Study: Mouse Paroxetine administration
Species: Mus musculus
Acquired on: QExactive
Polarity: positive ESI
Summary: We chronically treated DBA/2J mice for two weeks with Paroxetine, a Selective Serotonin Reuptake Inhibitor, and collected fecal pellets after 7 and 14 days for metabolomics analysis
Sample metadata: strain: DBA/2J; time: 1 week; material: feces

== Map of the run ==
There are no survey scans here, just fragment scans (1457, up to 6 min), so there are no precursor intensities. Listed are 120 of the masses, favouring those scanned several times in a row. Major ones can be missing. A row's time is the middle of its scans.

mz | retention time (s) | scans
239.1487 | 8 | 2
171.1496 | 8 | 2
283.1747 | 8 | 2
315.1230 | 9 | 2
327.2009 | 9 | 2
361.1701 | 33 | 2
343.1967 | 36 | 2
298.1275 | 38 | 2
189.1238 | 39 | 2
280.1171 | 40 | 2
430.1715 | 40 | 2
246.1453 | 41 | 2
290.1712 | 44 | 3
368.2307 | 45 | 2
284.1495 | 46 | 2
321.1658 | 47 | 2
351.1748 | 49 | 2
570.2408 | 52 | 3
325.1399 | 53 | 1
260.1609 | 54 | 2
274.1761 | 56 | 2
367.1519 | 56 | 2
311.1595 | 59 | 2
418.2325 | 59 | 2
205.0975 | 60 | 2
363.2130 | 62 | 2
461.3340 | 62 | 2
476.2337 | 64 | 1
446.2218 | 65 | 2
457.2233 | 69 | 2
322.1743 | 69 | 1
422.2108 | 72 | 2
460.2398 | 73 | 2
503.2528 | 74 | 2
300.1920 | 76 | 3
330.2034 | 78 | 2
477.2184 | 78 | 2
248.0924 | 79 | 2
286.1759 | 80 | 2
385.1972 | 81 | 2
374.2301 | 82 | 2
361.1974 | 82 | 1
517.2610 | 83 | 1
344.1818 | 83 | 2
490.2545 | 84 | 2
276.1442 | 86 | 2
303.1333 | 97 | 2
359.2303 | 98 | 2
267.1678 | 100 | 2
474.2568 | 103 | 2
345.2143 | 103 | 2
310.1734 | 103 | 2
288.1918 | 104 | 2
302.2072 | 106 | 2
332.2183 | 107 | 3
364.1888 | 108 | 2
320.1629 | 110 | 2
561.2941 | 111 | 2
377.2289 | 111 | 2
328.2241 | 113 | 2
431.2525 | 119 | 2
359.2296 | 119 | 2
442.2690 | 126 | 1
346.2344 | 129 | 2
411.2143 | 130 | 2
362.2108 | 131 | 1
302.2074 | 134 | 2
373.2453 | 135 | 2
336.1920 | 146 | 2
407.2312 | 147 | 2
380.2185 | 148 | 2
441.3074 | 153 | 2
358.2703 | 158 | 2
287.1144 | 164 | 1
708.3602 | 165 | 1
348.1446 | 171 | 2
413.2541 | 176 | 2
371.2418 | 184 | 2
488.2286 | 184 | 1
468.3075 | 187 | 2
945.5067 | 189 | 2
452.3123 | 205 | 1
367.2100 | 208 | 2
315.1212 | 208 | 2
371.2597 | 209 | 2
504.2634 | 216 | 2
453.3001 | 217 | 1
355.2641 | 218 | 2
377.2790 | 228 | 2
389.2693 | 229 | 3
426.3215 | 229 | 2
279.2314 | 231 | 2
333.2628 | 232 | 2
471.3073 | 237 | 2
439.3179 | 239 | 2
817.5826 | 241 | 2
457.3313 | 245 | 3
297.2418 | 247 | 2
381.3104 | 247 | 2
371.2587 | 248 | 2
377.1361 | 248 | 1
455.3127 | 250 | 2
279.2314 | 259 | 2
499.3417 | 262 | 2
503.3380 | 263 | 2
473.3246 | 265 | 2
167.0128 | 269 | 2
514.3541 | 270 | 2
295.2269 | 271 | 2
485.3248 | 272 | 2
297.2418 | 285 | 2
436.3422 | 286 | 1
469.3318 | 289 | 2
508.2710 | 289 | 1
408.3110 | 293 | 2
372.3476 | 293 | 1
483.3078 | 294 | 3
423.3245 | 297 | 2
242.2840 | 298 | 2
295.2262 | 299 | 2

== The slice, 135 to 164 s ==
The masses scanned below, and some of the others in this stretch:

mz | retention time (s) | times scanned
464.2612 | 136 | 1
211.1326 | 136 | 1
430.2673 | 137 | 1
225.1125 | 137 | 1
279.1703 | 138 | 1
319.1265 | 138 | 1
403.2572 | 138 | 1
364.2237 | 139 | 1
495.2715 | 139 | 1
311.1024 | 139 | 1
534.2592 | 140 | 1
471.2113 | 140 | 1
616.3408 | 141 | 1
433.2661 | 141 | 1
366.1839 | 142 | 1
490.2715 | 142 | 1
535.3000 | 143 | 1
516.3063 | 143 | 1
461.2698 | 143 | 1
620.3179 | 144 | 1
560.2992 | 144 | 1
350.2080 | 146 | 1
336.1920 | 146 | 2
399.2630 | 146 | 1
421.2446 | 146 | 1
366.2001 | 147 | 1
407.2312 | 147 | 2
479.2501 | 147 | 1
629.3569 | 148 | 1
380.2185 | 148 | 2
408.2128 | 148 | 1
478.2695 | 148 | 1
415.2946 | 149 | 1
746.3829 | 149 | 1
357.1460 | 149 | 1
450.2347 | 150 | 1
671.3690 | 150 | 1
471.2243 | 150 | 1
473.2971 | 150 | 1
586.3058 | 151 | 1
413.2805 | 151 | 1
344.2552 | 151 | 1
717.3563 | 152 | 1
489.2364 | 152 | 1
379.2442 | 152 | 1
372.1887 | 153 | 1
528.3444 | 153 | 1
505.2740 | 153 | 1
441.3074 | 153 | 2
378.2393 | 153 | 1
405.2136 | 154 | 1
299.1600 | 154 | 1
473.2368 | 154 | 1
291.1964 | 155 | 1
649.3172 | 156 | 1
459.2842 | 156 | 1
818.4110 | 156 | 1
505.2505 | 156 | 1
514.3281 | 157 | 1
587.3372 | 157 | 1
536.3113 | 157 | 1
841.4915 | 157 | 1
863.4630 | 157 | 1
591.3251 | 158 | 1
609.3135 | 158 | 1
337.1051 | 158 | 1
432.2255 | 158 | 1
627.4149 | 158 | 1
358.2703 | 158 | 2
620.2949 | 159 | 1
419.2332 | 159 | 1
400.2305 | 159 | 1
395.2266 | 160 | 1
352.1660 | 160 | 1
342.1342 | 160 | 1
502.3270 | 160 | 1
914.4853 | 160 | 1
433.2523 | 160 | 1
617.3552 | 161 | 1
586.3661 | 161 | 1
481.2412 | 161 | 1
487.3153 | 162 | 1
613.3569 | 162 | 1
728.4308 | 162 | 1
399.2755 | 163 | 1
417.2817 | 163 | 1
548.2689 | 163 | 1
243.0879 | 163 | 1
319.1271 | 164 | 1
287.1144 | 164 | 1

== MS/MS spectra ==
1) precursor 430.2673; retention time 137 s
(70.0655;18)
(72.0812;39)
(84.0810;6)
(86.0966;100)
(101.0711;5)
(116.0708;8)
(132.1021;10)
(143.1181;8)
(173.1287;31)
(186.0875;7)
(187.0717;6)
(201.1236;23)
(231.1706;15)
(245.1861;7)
Ion C19H36N5O6+, likely [M+H]+ of C19H35N5O6; structure open.
Annotated peaks:
  70.0655 = C4H8N+
  72.0812 = C4H10N+
  84.0810 = C5H10N+
  86.0966 = C5H12N+
  101.0711 = C4H9N2O+
  116.0708 = C5H10NO2+
  132.1021 = C6H14NO2+
  143.1181 = C7H15N2O+
  173.1287 = C8H17N2O2+
  186.0875 = C7H12N3O3+
  187.0717 = C7H11N2O4+
  201.1236 = C9H17N2O3+
  231.1706 = C11H23N2O3+
  245.1861 = C12H25N2O3+

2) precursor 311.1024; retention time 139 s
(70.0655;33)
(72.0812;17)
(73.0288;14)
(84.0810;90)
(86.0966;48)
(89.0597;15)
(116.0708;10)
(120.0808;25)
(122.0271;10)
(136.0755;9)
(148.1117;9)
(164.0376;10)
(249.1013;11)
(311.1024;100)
Best formula C17H14N2O4 as [M+H]+; not identified further.
Annotated peaks:
  70.0655 = C4H8N+
  73.0288 = C3H5O2+
  136.0755 = C8H10NO+
  249.1013 = C16H13N2O+
  311.1024 = C17H15N2O4+ (precursor)

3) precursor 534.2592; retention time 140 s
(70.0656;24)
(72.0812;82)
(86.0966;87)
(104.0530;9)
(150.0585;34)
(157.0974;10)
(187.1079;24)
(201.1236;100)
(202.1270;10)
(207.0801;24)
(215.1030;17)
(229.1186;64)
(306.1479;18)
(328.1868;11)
Ion C22H40N5O8S+, likely [M+H]+ of C22H39N5O8S; structure open. Class: Polypeptides.
Annotated peaks:
  70.0656 = C4H8N+
  72.0812 = C4H10N+
  86.0966 = C5H12N+
  104.0530 = C4H10NS+
  150.0585 = C5H12NO2S+
  157.0974 = C7H13N2O2+
  187.1079 = C8H15N2O3+
  201.1236 = C9H17N2O3+
  215.1030 = C9H15N2O4+
  229.1186 = C10H17N2O4+
  328.1868 = C15H26N3O5+

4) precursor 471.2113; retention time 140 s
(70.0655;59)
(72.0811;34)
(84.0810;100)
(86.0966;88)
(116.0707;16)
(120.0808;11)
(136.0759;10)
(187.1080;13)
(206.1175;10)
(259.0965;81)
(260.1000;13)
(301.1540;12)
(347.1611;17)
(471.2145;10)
Small ions: 116.0707 C5H10NO2+, 86.0966 C5H12N+, 84.0810 C5H10N+, 72.0811 C4H10N+, 70.0655 C4H8N+. Commonly read as 86.0966 (leucine or isoleucine immonium), 84.0810 (lysine or pipecolate immonium), 70.0655 (proline immonium), though other structures fit. No formula scored well. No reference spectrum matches.

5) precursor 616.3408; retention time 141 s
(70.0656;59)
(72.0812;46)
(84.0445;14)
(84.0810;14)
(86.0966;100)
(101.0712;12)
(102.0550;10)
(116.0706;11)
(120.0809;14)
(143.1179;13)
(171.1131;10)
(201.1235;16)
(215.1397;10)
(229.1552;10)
Small ions: 116.0706 C5H10NO2+, 102.0550 C4H8NO2+, 101.0712 C4H9N2O+, 86.0966 C5H12N+, 84.0810 C5H10N+, 84.0445 C4H6NO+, 72.0812 C4H10N+, 70.0656 C4H8N+. Commonly read as 86.0966 (leucine or isoleucine immonium), 70.0656 (proline immonium), though other structures fit. No formula scored well. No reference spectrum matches.

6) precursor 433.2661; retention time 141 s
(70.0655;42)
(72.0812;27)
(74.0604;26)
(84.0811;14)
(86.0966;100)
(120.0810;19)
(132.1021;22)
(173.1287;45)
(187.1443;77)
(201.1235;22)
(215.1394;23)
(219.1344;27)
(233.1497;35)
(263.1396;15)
Ion C19H37N4O7+, likely [M+H]+ of C19H36N4O7; structure open.
Annotated peaks:
  70.0655 = C4H8N+
  72.0812 = C4H10N+
  74.0604 = C3H8NO+
  84.0811 = C5H10N+
  86.0966 = C5H12N+
  132.1021 = C6H14NO2+
  173.1287 = C8H17N2O2+
  187.1443 = C9H19N2O2+
  201.1235 = C9H17N2O3+
  215.1394 = C10H19N2O3+
  219.1344 = C9H19N2O4+
  233.1497 = C10H21N2O4+

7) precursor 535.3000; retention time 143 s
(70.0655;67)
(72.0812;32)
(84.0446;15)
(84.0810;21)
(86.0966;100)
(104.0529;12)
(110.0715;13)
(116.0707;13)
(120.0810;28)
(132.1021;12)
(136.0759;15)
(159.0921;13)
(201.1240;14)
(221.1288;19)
Small ions: 116.0707 C5H10NO2+, 86.0966 C5H12N+, 84.0810 C5H10N+, 84.0446 C4H6NO+, 72.0812 C4H10N+, 70.0655 C4H8N+. Commonly read as 86.0966 (leucine or isoleucine immonium), 84.0810 (lysine or pipecolate immonium), 70.0655 (proline immonium), though other structures fit. Formula candidates: C32H43N2O3S+ 0.33; C28H43N2O8+ 0.12. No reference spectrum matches.

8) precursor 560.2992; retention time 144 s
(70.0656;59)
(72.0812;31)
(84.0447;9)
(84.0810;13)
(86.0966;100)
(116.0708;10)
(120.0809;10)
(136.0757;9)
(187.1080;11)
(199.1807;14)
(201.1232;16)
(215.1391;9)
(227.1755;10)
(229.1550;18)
Small ions: 116.0708 C5H10NO2+, 86.0966 C5H12N+, 84.0810 C5H10N+, 84.0447 C4H6NO+, 72.0812 C4H10N+, 70.0656 C4H8N+. Commonly read as 86.0966 (leucine or isoleucine immonium), 70.0656 (proline immonium), though other structures fit. No formula scored well. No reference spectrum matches.

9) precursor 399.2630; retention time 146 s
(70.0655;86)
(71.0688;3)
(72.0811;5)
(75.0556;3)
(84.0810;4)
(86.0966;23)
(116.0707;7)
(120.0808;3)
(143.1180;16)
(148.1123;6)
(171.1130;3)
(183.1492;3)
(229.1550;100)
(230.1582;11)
Tentatively CCC(C)C(NC(=O)C1CCCN1C(=O)C(NC(=O)C(C)N)C(C)C)C(=O)O or a related isomer (C19H34N4O5, [M+H]+).
Annotated peaks:
  70.0655 = C4H8N+
  72.0811 = C4H10N+
  86.0966 = C5H12N+
  116.0707 = C5H10NO2+
  143.1180 = C7H15N2O+
  148.1123 = C10H14N+
  229.1550 = C11H21N2O3+
Chance of each structure for C19H34N4O5 [M+H]+:
  0.36 CCC(C)C(NC(=O)C1CCCN1C(=O)C(NC(=O)C(C)N)C(C)C)C(=O)O
  0.03 CC(C)CC(NC(=O)C1CCCN1C(=O)C(NC(=O)C(C)N)C(C)C)C(=O)O (in silico)
  0.61 none of these

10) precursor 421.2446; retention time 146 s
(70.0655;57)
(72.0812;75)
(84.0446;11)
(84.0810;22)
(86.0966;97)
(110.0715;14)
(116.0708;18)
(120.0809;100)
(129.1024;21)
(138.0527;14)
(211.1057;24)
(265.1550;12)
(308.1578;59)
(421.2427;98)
Comes out with scan 9, and the two masses fit one molecule, C19H34N4O5, as [M+H]+ there and [M+Na]+ here. So this ion is probably C19H34N4NaO5+.
Annotated peaks:
  70.0655 = C4H8N+
  72.0812 = C4H10N+
  84.0446 = C4H6NO+
  84.0810 = C5H10N+
  86.0966 = C5H12N+
  110.0715 = C5H8N3+
  116.0708 = C5H10NO2+
  138.0527 = C5H9NNaO2+
  211.1057 = C8H16N2NaO3+
  308.1578 = C13H23N3NaO4+
  421.2427 = C19H34N4NaO5+ (precursor)
Chance of each structure for C19H34N4O5 [M+Na]+:
  0.07 Ile-Gly-Leu-Pro, CCC(C)C(N)C(=O)NCC(=O)NC(CC(C)C)C(=O)N1CCCC1C(=O)O
  0.06 CCC(C)C(N)C(=O)NCC(=O)NC(C(=O)N1CCCC1C(=O)O)C(C)CC (in silico)
  0.03 CCC(C)C(NC(=O)CNC(=O)C(N)CC(C)C)C(=O)N1CCCC1C(=O)O (in silico)
  0.84 none of these

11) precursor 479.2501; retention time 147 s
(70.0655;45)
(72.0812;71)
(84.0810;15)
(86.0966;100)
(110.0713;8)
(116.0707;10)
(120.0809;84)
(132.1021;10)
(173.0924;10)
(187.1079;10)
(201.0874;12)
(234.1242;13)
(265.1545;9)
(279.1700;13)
Ion C23H35N4O7+, likely [M+H]+ of C23H34N4O7; structure open.
Annotated peaks:
  70.0655 = C4H8N+
  72.0812 = C4H10N+
  84.0810 = C5H10N+
  86.0966 = C5H12N+
  110.0713 = C5H8N3+
  116.0707 = C5H10NO2+
  132.1021 = C6H14NO2+
  173.0924 = C7H13N2O3+
  187.1079 = C8H15N2O3+
  201.0874 = C8H13N2O4+
  234.1242 = C12H16N3O2+
  265.1545 = C14H21N2O3+
  279.1700 = C15H23N2O3+

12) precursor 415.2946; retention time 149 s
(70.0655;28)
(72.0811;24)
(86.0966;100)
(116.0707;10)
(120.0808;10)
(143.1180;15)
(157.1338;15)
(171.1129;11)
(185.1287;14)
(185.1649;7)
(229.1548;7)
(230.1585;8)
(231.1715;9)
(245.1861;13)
Ion C20H39N4O5+, likely [M+H]+ of C20H38N4O5; structure open. Class: Polypeptides.
Annotated peaks:
  70.0655 = C4H8N+
  72.0811 = C4H10N+
  86.0966 = C5H12N+
  116.0707 = C5H10NO2+
  143.1180 = C7H15N2O+
  157.1338 = C8H17N2O+
  171.1129 = C8H15N2O2+
  185.1287 = C9H17N2O2+
  185.1649 = C10H21N2O+
  229.1548 = C11H21N2O3+
  231.1715 = C11H23N2O3+
  245.1861 = C12H25N2O3+

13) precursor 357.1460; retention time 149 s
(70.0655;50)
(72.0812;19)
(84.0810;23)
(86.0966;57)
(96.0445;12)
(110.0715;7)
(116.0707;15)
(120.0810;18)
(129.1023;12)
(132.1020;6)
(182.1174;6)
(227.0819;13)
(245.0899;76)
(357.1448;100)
Small ions: 116.0707 C5H10NO2+, 86.0966 C5H12N+, 84.0810 C5H10N+, 72.0812 C4H10N+, 70.0655 C4H8N+. Commonly read as 86.0966 (leucine or isoleucine immonium), 84.0810 (lysine or pipecolate immonium), 70.0655 (proline immonium), though other structures fit. Formula candidates: C14H26N2NaO5S+ 0.10. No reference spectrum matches.

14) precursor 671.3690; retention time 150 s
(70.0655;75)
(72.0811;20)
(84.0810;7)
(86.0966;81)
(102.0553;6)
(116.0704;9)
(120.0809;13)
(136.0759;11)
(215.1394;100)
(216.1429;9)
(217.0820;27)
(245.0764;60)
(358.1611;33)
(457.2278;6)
Small ions: 116.0704 C5H10NO2+, 102.0553 C4H8NO2+, 86.0966 C5H12N+, 84.0810 C5H10N+, 72.0811 C4H10N+, 70.0655 C4H8N+. Commonly read as 86.0966 (leucine or isoleucine immonium), 70.0655 (proline immonium), though other structures fit. No formula scored well. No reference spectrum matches.

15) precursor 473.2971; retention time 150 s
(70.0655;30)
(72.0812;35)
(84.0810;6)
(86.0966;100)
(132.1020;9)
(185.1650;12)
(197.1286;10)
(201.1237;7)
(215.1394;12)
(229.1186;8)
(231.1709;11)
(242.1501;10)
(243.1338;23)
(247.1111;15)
Ion C22H41N4O7+, likely [M+H]+ of C22H40N4O7; structure open.
Annotated peaks:
  70.0655 = C4H8N+
  72.0812 = C4H10N+
  84.0810 = C5H10N+
  86.0966 = C5H12N+
  132.1020 = C6H14NO2+
  185.1650 = C10H21N2O+
  197.1286 = C10H17N2O2+
  201.1237 = C9H17N2O3+
  215.1394 = C10H19N2O3+
  229.1186 = C10H17N2O4+
  231.1709 = C11H23N2O3+
  242.1501 = C11H20N3O3+
  243.1338 = C11H19N2O4+
  247.1111 = C18H15O+

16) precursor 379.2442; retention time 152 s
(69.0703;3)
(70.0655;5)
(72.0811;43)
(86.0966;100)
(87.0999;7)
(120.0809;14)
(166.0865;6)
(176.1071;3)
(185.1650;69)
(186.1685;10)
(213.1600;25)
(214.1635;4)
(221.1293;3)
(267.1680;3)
Small ions: 86.0966 C5H12N+, 72.0811 C4H10N+, 70.0655 C4H8N+. Commonly read as 86.0966 (leucine or isoleucine immonium), though other structures fit. Formula candidates: C17H35N2O7+ 0.16. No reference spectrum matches.

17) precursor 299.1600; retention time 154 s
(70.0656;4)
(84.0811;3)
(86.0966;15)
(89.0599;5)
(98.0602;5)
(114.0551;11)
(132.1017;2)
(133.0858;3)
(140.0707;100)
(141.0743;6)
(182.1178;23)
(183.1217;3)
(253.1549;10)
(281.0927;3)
Ion C14H23N2O5+, likely [M+H]+ of C14H22N2O5; structure open.
Annotated peaks:
  86.0966 = C5H12N+
  89.0599 = C4H9O2+
  98.0602 = C5H8NO+
  114.0551 = C5H8NO2+
  140.0707 = C7H10NO2+
  182.1178 = C10H16NO2+
  253.1549 = C13H21N2O3+

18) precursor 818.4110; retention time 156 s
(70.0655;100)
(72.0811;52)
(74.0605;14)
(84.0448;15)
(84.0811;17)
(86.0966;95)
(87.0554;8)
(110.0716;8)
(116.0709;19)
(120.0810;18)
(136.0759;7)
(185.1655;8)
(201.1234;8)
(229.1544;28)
Small ions: 116.0709 C5H10NO2+, 87.0554 C3H7N2O+, 86.0966 C5H12N+, 84.0811 C5H10N+, 84.0448 C4H6NO+, 74.0605 C3H8NO+, 72.0811 C4H10N+, 70.0655 C4H8N+. Commonly read as 86.0966 (leucine or isoleucine immonium), 84.0811 (lysine or pipecolate immonium), 84.0448 (glutamate or glutamine fragment), though other structures fit. No formula scored well. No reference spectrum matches.

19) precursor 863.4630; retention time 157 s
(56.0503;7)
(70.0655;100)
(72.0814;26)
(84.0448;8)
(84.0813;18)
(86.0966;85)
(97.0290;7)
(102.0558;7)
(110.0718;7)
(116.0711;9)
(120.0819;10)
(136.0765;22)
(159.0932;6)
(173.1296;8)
Ion C42H64N8NaO10+, likely [M+Na]+ of C42H64N8O10; structure open. Another ion of the same compound would help confirm this.
Annotated peaks:
  56.0503 = C3H6N+
  70.0655 = C4H8N+
  72.0814 = C4H10N+
  84.0448 = C4H6NO+
  84.0813 = C5H10N+
  86.0966 = C5H12N+
  97.0290 = C5H5O2+
  102.0558 = C4H8NO2+
  110.0718 = C5H8N3+
  116.0711 = C5H10NO2+
  136.0765 = C8H10NO+

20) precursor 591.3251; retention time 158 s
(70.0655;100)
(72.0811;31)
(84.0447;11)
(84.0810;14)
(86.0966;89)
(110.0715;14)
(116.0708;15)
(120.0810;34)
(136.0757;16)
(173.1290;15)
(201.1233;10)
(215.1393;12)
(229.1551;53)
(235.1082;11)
Small ions: 116.0708 C5H10NO2+, 86.0966 C5H12N+, 84.0810 C5H10N+, 84.0447 C4H6NO+, 72.0811 C4H10N+, 70.0655 C4H8N+. Commonly read as 86.0966 (leucine or isoleucine immonium), 70.0655 (proline immonium), though other structures fit. No formula scored well. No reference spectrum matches.

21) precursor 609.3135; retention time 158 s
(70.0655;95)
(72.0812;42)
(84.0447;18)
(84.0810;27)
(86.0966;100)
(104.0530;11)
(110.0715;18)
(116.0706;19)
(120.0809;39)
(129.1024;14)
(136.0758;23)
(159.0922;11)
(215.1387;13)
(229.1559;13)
Small ions: 116.0706 C5H10NO2+, 86.0966 C5H12N+, 84.0810 C5H10N+, 84.0447 C4H6NO+, 72.0812 C4H10N+, 70.0655 C4H8N+. Commonly read as 86.0966 (leucine or isoleucine immonium), 84.0810 (lysine or pipecolate immonium), 84.0447 (glutamate or glutamine fragment), though other structures fit. No formula scored well. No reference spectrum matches.

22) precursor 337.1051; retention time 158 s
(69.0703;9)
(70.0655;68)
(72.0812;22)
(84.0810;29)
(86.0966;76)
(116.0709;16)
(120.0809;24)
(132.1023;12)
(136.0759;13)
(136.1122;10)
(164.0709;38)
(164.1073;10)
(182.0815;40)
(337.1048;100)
Small ions: 136.1122 C9H14N+, 116.0709 C5H10NO2+, 86.0966 C5H12N+, 84.0810 C5H10N+, 72.0812 C4H10N+, 70.0655 C4H8N+, 69.0703 C5H9+. Commonly read as 86.0966 (leucine or isoleucine immonium), 84.0810 (lysine or pipecolate immonium), 70.0655 (proline immonium), though other structures fit. No formula scored well. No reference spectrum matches.

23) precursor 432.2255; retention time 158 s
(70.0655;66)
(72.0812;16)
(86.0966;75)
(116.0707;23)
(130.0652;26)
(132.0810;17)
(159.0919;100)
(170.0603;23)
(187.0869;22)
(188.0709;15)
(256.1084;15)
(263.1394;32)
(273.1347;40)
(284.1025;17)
Tentatively CCC(C)C(NC(=O)C(CC(N)=O)NC(=O)C(N)Cc1c[nH]c2ccccc12)C(=O)O or a related isomer (C21H29N5O5, [M+H]+). Class: Polypeptides.
Annotated peaks:
  70.0655 = C4H8N+
  72.0812 = C4H10N+
  86.0966 = C5H12N+
  116.0707 = C5H10NO2+
  130.0652 = C9H8N+
  132.0810 = C9H10N+
  159.0919 = C10H11N2+
  170.0603 = C11H8NO+
  187.0869 = C11H11N2O+
  188.0709 = C11H10NO2+
  256.1084 = C14H14N3O2+
  263.1394 = C14H19N2O3+
  273.1347 = C14H17N4O2+
  284.1025 = C15H14N3O3+

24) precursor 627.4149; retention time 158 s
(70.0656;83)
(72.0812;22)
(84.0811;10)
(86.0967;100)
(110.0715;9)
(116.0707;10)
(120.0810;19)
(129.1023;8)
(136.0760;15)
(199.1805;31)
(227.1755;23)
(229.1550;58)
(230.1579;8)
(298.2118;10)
Small ions: 116.0707 C5H10NO2+, 86.0967 C5H12N+, 84.0811 C5H10N+, 72.0812 C4H10N+, 70.0656 C4H8N+. Commonly read as 86.0967 (leucine or isoleucine immonium), 70.0656 (proline immonium), though other structures fit. No formula scored well. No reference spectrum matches.

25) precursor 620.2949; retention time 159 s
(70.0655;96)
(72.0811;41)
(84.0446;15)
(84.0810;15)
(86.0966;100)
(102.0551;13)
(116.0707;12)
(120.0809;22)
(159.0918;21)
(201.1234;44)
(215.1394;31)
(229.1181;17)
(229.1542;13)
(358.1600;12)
Small ions: 159.0918 C10H11N2+, 116.0707 C5H10NO2+, 102.0551 C4H8NO2+, 86.0966 C5H12N+, 84.0810 C5H10N+, 84.0446 C4H6NO+, 72.0811 C4H10N+, 70.0655 C4H8N+. Commonly read as 159.0918 (tryptophan immonium), 86.0966 (leucine or isoleucine immonium), 84.0810 (lysine or pipecolate immonium), though other structures fit. No formula scored well. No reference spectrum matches.

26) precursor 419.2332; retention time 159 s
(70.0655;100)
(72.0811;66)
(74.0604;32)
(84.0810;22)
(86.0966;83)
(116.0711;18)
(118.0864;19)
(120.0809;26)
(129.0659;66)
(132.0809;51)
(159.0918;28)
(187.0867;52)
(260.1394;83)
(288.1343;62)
Small ions: 159.0918 C10H11N2+, 132.0809 C9H10N+, 129.0659 C5H9N2O2+, 118.0864 C5H12NO2+, 116.0711 C5H10NO2+, 86.0966 C5H12N+, 84.0810 C5H10N+, 74.0604 C3H8NO+, 72.0811 C4H10N+, 70.0655 C4H8N+. Commonly read as 159.0918 (tryptophan immonium), 86.0966 (leucine or isoleucine immonium), 84.0810 (lysine or pipecolate immonium), though other structures fit. Formula candidates: C26H31N2O3+ 0.39. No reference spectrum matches.

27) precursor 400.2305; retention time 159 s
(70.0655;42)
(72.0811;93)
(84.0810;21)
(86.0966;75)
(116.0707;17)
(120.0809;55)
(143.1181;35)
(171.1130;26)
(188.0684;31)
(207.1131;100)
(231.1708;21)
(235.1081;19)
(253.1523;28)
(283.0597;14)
Small ions: 116.0707 C5H10NO2+, 86.0966 C5H12N+, 84.0810 C5H10N+, 72.0811 C4H10N+, 70.0655 C4H8N+. Commonly read as 86.0966 (leucine or isoleucine immonium), 84.0810 (lysine or pipecolate immonium), 70.0655 (proline immonium), though other structures fit. No formula scored well. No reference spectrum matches.

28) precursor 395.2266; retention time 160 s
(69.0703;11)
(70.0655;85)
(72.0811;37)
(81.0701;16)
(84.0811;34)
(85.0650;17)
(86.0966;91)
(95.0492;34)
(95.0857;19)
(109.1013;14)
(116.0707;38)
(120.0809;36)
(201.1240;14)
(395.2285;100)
Ion C17H32N4NaO5+, likely [M+Na]+ of C17H32N4O5; structure open. Another ion of the same compound would help confirm this.
Annotated peaks:
  69.0703 = C5H9+
  70.0655 = C4H8N+
  72.0811 = C4H10N+
  81.0701 = C6H9+
  84.0811 = C5H10N+
  85.0650 = C5H9O+
  86.0966 = C5H12N+
  95.0492 = C6H7O+
  95.0857 = C7H11+
  109.1013 = C8H13+
  116.0707 = C5H10NO2+
  395.2285 = C17H32N4NaO5+ (precursor)

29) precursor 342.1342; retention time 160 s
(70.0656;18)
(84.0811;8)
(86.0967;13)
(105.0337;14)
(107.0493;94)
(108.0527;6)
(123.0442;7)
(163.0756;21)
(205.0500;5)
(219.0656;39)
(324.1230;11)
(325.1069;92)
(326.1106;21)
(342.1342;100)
The ion is C19H20NO5+.
Annotated peaks:
  70.0656 = C4H8N+
  84.0811 = C5H10N+
  86.0967 = C5H12N+
  105.0337 = C7H5O+
  107.0493 = C7H7O+
  123.0442 = C7H7O2+
  163.0756 = C10H11O2+
  205.0500 = C11H9O4+
  219.0656 = C12H11O4+
  324.1230 = C19H18NO4+
  325.1069 = C19H17O5+
  342.1342 = C19H20NO5+ (precursor)

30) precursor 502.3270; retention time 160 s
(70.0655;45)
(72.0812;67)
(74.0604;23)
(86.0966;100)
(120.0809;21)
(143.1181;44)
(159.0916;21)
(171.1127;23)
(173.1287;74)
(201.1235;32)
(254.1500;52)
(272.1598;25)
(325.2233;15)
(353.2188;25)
Small ions: 159.0916 C10H11N2+, 86.0966 C5H12N+, 74.0604 C3H8NO+, 72.0812 C4H10N+, 70.0655 C4H8N+. Commonly read as 159.0916 (tryptophan immonium), 86.0966 (leucine or isoleucine immonium), 70.0655 (proline immonium), though other structures fit. Formula candidates: C28H44N3O5+ 0.12. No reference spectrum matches.

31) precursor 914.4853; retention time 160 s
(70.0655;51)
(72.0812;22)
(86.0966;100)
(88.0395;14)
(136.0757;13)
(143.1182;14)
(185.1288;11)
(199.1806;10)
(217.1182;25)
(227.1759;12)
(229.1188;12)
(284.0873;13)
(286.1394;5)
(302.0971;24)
Ion formula probably C40H68N9O15+.
Annotated peaks:
  70.0655 = C4H8N+
  72.0812 = C4H10N+
  86.0966 = C5H12N+
  88.0395 = C3H6NO2+
  136.0757 = C8H10NO+
  143.1182 = C7H15N2O+
  185.1288 = C9H17N2O2+
  199.1806 = C11H23N2O+
  217.1182 = C9H17N2O4+
  227.1759 = C12H23N2O2+
  284.0873 = C11H14N3O6+
  286.1394 = C12H20N3O5+

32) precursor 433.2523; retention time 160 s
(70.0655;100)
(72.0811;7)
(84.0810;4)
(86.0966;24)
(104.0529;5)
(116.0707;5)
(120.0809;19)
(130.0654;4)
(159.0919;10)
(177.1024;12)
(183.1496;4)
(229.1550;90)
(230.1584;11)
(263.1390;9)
Small ions: 159.0919 C10H11N2+, 116.0707 C5H10NO2+, 86.0966 C5H12N+, 72.0811 C4H10N+, 70.0655 C4H8N+. Commonly read as 86.0966 (leucine or isoleucine immonium), 70.0655 (proline immonium), though other structures fit. Formula candidates: C24H37N2O3S+ 0.22. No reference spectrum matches.

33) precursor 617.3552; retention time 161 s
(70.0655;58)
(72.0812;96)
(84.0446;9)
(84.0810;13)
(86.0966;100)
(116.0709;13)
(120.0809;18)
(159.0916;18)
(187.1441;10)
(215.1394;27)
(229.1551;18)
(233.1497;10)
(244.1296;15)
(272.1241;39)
Ion formula probably C27H49N6O10+.
Annotated peaks:
  70.0655 = C4H8N+
  72.0812 = C4H10N+
  84.0446 = C4H6NO+
  84.0810 = C5H10N+
  86.0966 = C5H12N+
  116.0709 = C5H10NO2+
  159.0916 = C10H11N2+
  187.1441 = C9H19N2O2+
  215.1394 = C10H19N2O3+
  229.1551 = C11H21N2O3+
  244.1296 = C10H18N3O4+
  272.1241 = C11H18N3O5+

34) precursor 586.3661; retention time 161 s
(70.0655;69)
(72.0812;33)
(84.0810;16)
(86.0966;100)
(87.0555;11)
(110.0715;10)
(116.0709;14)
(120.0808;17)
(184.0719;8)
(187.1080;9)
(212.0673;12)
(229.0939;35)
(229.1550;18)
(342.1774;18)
Small ions: 116.0709 C5H10NO2+, 87.0555 C3H7N2O+, 86.0966 C5H12N+, 84.0810 C5H10N+, 72.0812 C4H10N+, 70.0655 C4H8N+. Commonly read as 84.0810 (lysine or pipecolate immonium), 70.0655 (proline immonium), though other structures fit. No formula scored well. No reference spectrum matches.

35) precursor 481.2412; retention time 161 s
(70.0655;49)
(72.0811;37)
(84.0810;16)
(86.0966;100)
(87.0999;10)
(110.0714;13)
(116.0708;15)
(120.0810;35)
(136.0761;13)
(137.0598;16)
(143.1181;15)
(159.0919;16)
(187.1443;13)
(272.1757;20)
Tentatively CCC(C)C(NC(=O)C(N)Cc1c[nH]c2ccccc12)C(=O)NC(Cc1ccc(O)cc1)C(=O)O or a related isomer (C26H32N4O5, [M+H]+).
Annotated peaks:
  70.0655 = C4H8N+
  72.0811 = C4H10N+
  84.0810 = C5H10N+
  86.0966 = C5H12N+
  110.0714 = C5H8N3+
  116.0708 = C5H10NO2+
  136.0761 = C8H10NO+
  137.0598 = C8H9O2+
  143.1181 = C7H15N2O+
  159.0919 = C10H11N2+
  187.1443 = C9H19N2O2+
  272.1757 = C16H22N3O+
Chance of each structure for C26H32N4O5 [M+H]+:
  0.09 CCC(C)C(NC(=O)C(N)Cc1c[nH]c2ccccc12)C(=O)NC(Cc1ccc(O)cc1)C(=O)O
  0.04 CC(C)CC(N)C(=O)NC(Cc1c[nH]c2ccccc12)C(=O)NC(Cc1ccc(O)cc1)C(=O)O
  0.87 none of these

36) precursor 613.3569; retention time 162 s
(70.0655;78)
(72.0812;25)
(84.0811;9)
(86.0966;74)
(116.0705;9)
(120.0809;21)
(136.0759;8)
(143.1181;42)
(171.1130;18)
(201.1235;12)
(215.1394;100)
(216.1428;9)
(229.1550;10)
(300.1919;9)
Ion C28H49N6O9+, likely [M+H]+ of C28H48N6O9; structure open. Class: Carboxylic acids and derivatives.
Annotated peaks:
  70.0655 = C4H8N+
  72.0812 = C4H10N+
  84.0811 = C5H10N+
  86.0966 = C5H12N+
  116.0705 = C5H10NO2+
  136.0759 = C8H10NO+
  143.1181 = C7H15N2O+
  171.1130 = C8H15N2O2+
  201.1235 = C9H17N2O3+
  215.1394 = C10H19N2O3+
  229.1550 = C11H21N2O3+
  300.1919 = C14H26N3O4+

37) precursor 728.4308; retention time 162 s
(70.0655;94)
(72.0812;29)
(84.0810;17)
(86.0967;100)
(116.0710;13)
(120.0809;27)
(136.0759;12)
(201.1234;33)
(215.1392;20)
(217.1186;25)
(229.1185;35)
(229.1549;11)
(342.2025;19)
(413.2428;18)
Small ions: 116.0710 C5H10NO2+, 86.0967 C5H12N+, 84.0810 C5H10N+, 72.0812 C4H10N+, 70.0655 C4H8N+. Commonly read as 86.0967 (leucine or isoleucine immonium), 84.0810 (lysine or pipecolate immonium), 70.0655 (proline immonium), though other structures fit. No formula scored well. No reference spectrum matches.

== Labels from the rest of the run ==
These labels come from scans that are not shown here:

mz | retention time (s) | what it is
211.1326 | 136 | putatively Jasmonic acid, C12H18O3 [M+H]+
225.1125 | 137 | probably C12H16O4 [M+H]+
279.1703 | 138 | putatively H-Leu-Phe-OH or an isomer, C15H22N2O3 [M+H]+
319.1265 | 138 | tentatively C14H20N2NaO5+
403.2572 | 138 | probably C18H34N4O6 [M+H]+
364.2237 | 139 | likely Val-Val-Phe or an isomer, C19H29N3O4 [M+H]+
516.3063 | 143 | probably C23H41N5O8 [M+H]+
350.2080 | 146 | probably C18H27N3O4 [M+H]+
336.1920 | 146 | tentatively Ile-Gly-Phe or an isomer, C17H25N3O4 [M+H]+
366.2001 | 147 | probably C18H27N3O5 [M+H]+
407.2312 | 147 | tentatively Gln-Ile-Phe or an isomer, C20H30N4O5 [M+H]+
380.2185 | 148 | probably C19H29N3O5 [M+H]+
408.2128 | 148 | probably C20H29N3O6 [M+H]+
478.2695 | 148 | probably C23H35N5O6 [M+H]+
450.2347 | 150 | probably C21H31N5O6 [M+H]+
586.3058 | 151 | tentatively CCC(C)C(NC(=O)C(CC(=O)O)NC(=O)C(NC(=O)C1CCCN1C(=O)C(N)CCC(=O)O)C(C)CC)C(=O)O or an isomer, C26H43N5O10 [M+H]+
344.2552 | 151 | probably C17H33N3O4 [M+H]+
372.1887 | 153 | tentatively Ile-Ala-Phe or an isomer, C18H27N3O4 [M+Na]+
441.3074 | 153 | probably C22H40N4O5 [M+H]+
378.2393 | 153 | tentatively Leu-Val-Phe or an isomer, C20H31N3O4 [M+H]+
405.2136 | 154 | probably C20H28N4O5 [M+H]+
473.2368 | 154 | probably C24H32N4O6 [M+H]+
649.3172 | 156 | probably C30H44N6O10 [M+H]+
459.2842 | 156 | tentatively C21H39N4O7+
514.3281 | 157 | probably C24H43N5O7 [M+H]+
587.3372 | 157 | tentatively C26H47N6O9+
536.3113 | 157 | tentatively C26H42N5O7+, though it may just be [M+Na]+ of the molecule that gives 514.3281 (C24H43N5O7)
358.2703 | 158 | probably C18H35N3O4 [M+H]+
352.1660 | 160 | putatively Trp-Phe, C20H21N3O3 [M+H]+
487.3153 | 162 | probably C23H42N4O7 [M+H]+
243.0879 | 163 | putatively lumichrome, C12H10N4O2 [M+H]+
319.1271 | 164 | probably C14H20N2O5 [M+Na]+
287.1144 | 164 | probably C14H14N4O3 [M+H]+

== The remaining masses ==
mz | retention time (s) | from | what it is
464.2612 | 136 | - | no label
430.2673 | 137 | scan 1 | probably C19H35N5O6 [M+H]+
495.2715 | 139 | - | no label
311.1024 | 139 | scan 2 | probably C17H14N2O4 [M+H]+
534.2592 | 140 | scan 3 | probably C22H39N5O8S [M+H]+
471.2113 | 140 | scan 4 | no label
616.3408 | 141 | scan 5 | no label
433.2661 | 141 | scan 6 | probably C19H36N4O7 [M+H]+
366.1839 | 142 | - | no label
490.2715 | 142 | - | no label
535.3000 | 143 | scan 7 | no label
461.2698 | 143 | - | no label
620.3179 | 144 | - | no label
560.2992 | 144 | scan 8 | no label
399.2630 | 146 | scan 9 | tentatively CCC(C)C(NC(=O)C1CCCN1C(=O)C(NC(=O)C(C)N)C(C)C)C(=O)O or an isomer, C19H34N4O5 [M+H]+
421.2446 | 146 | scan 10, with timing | probably [M+Na]+ of the molecule that gives 399.2630 (C19H34N4O5)
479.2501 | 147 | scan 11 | probably C23H34N4O7 [M+H]+
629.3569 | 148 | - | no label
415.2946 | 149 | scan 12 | probably C20H38N4O5 [M+H]+
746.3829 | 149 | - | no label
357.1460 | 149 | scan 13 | no label
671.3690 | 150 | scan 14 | no label
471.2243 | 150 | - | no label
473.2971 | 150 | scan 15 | probably C22H40N4O7 [M+H]+
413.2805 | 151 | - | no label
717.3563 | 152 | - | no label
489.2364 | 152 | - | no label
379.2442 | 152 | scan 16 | no label
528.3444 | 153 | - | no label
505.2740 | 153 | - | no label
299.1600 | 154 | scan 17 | probably C14H22N2O5 [M+H]+
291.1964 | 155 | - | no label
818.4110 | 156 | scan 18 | no label
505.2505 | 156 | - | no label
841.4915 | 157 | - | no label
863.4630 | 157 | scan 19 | probably C42H64N8O10 [M+Na]+
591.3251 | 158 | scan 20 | no label
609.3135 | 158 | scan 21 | no label
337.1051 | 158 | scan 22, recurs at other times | no label (perhaps background, or a peak's tail)
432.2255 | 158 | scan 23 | tentatively CCC(C)C(NC(=O)C(CC(N)=O)NC(=O)C(N)Cc1c[nH]c2ccccc12)C(=O)O or an isomer, C21H29N5O5 [M+H]+
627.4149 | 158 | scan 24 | no label
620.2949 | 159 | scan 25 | no label
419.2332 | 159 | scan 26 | no label
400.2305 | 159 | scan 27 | no label
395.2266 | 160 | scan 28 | probably C17H32N4O5 [M+Na]+
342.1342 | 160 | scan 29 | C19H20NO5+
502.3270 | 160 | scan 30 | no label
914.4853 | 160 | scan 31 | tentatively C40H68N9O15+
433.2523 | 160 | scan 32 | no label
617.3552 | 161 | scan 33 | tentatively C27H49N6O10+
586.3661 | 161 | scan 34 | no label
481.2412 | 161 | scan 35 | tentatively CCC(C)C(NC(=O)C(N)Cc1c[nH]c2ccccc12)C(=O)NC(Cc1ccc(O)cc1)C(=O)O or an isomer, C26H32N4O5 [M+H]+
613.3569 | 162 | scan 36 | probably C28H48N6O9 [M+H]+
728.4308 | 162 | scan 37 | no label
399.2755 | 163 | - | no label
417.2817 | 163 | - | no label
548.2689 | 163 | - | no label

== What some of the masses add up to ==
- At 146 s, 2 masses probably come from one molecule, tentatively CCC(C)C(NC(=O)C1CCCN1C(=O)C(NC(=O)C(C)N)C(C)C)C(=O)O or an isomer (C19H34N4O5): 399.2630 [M+H]+ and 421.2446 [M+Na]+.